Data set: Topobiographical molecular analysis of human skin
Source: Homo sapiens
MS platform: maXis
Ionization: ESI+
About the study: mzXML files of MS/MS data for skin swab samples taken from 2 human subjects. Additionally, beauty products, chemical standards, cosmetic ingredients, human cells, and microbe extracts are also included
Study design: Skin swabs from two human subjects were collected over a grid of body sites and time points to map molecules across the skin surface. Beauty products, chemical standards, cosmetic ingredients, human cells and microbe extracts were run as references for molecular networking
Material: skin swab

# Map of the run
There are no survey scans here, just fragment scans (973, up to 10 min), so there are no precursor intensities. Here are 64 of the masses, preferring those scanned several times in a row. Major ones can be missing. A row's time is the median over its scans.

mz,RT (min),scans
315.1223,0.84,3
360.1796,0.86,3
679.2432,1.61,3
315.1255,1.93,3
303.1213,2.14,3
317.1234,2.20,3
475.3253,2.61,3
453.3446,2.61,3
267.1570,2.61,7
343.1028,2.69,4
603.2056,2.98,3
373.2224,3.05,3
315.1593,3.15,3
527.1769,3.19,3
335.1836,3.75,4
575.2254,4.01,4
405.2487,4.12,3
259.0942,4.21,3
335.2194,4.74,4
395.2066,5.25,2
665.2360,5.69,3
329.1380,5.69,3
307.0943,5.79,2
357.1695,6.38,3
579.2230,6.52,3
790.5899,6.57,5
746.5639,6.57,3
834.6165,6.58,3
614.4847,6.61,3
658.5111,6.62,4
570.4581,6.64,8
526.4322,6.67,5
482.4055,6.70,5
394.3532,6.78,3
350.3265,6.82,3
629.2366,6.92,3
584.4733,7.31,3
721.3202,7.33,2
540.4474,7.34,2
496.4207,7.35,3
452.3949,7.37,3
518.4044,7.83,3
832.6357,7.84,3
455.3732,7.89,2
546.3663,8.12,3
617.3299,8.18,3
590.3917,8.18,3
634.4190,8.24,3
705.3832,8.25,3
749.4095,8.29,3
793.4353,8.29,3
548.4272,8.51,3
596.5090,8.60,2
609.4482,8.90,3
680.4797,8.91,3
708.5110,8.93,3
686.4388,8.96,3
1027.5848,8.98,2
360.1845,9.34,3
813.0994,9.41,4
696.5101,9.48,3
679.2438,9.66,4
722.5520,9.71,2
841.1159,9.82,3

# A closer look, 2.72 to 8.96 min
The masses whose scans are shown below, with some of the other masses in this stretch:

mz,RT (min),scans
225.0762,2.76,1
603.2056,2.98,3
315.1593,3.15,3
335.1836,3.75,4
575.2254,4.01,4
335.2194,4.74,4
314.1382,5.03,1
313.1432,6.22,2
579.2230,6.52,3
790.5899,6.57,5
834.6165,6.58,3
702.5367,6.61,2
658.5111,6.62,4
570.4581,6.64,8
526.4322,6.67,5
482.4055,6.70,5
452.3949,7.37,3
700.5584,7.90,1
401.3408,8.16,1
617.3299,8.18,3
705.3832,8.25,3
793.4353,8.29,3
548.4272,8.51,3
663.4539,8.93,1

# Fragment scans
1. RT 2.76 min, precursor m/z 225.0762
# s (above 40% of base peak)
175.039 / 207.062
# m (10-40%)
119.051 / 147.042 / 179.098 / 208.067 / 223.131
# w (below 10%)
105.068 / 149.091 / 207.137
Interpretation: Ion formula C11H13O5+; adduct and structure open.
Chance of each structure for C11H12O5 [M+H]+:
- Sinapic acid, COc1cc(C=CC(=O)O)cc(OC)c1O (11%)
- 3-(3-hydroxy-4,5-dimethoxyphenyl)prop-2-enoic acid, COc1cc(C=CC(=O)O)cc(O)c1OC (5%)
- strobide A, COc1c(C)c(O)c(C)c2c1C(=O)OC2O (3%)
- something else (81%)
Assigned peaks:
- m/z 105.068 C8H9+
- m/z 147.042 C9H7O2+ loss of C2H6O3
- m/z 175.039 C10H7O3+
- m/z 207.062 C11H11O4+ loss of H2O

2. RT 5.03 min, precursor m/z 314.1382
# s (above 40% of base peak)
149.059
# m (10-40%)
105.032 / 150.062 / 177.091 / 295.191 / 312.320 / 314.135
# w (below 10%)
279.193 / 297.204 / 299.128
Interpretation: Ion formula C18H20NO4+; adduct and structure open.
Assigned peaks:
- m/z 105.032 C7H5O+
- m/z 149.059 C9H9O2+
- m/z 177.091 C11H13O2+
- m/z 314.135 C18H20NO4+ precursor

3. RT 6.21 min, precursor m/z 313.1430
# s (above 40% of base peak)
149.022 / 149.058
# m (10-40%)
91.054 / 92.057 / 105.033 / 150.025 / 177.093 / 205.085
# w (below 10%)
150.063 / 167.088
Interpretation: Likely formula C19H20O4 ([M+H]+, ion C19H21O4+).
Chance of each structure for C19H20O4 [M+H]+:
- Neopentyl glycol dibenzoate, CC(C)(COC(=O)c1ccccc1)COC(=O)c1ccccc1 (18%)
- Benzyl butyl phthalate, CCCCOC(=O)c1ccccc1C(=O)OCc1ccccc1 (9%)
- something else (73%)
Assigned peaks:
- m/z 91.054 C7H7+
- m/z 105.033 C7H5O+
- m/z 149.022 C8H5O3+
- m/z 149.058 C9H9O2+
- m/z 205.085 C12H13O3+

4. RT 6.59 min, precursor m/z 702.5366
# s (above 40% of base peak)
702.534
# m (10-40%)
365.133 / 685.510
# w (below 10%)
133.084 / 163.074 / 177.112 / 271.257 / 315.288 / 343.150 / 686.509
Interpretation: Ion formula C35H76NO12+; adduct and structure open.
Assigned peaks:
- m/z 133.084 C6H13O3+
- m/z 163.074 C10H11O2+
- m/z 177.112 C8H17O4+
- m/z 315.288 C19H39O3+
- m/z 685.510 C35H73O12+ loss of NH3
- m/z 686.509 C34H72NO12+ loss of CH4
- m/z 702.534 C35H76NO12+ precursor

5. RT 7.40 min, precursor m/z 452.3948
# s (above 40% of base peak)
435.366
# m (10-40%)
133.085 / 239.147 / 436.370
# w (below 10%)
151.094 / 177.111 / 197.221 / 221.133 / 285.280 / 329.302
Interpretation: Likely formula C24H50O6 ([M+NH4]+, ion C24H54NO6+).
Chance of each structure for C24H50O6 [M+NH4]+:
- CCCCCCCCCCCCCCOCCOCCOCCOCCOCCO (52%)
- something else (48%)
Assigned peaks:
- m/z 151.094 C6H15O4+
- m/z 239.147 C10H23O6+
- m/z 435.366 C24H51O6+ loss of NH3

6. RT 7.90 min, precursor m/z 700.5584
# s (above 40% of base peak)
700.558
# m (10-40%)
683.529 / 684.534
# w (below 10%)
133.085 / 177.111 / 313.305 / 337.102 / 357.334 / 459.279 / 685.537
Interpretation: Likely formula C36H74O11 ([M+NH4]+, ion C36H78NO11+).
Chance of each structure for C36H74O11 [M+NH4]+:
- CCCCCCCCCCCCCCCCOCCOCCOCCOCCOCCOCCOCCOCCOCCOCCO (48%)
- something else (52%)
Assigned peaks:
- m/z 133.085 C6H13O3+
- m/z 177.111 C8H17O4+
- m/z 313.305 C20H41O2+
- m/z 357.334 C22H45O3+
- m/z 459.279 C20H43O11+
- m/z 683.529 C36H75O11+ loss of NH3
- m/z 700.558 C36H78NO11+ precursor

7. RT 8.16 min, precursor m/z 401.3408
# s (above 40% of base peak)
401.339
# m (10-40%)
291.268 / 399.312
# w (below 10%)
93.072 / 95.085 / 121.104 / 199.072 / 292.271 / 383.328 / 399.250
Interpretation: Ion formula C27H45O2+; adduct and structure open.
Assigned peaks:
- m/z 95.085 C7H11+
- m/z 291.268 C20H35O+
- m/z 383.328 C27H43O+ loss of H2O
- m/z 401.339 C27H45O2+ precursor

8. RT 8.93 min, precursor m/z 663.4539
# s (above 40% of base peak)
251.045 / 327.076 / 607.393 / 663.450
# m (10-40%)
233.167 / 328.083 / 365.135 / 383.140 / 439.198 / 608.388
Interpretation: Ion formula C42H64O4P+; adduct and structure open.
Assigned peaks:
- m/z 383.140 C22H24O4P+
- m/z 439.198 C26H32O4P+
- m/z 607.393 C38H56O4P+ loss of C4H8
- m/z 663.450 C42H64O4P+ precursor

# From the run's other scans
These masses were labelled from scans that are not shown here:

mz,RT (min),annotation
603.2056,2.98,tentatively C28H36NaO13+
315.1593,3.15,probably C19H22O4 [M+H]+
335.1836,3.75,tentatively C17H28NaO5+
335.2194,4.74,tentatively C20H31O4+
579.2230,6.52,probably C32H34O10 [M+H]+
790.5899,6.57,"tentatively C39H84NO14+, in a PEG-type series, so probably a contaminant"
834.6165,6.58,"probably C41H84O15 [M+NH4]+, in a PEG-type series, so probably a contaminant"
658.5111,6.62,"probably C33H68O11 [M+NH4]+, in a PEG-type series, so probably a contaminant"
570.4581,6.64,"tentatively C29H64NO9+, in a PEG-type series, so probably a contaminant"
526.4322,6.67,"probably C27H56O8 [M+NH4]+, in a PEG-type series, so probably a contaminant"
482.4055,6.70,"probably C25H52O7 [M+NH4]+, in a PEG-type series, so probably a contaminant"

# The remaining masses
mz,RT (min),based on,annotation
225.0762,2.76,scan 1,C11H13O5+
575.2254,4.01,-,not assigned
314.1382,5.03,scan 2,C18H20NO4+
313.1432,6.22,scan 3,probably C19H20O4 [M+H]+
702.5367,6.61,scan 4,"C35H76NO12+, in a PEG-type series, so probably a contaminant"
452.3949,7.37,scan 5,"probably C24H50O6 [M+NH4]+, in a PEG-type series, so probably a contaminant"
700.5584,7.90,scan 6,"probably C36H74O11 [M+NH4]+, in a PEG-type series, so probably a contaminant"
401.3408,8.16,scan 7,C27H45O2+
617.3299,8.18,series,"likely a PEG-type polymer or detergent, in a series 44.026 Da apart in neutral mass"
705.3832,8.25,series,"likely a PEG-type polymer or detergent, in a series 44.026 Da apart in neutral mass"
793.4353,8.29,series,"likely a PEG-type polymer or detergent, in a series 44.026 Da apart in neutral mass"
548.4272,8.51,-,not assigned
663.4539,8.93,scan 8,C42H64O4P+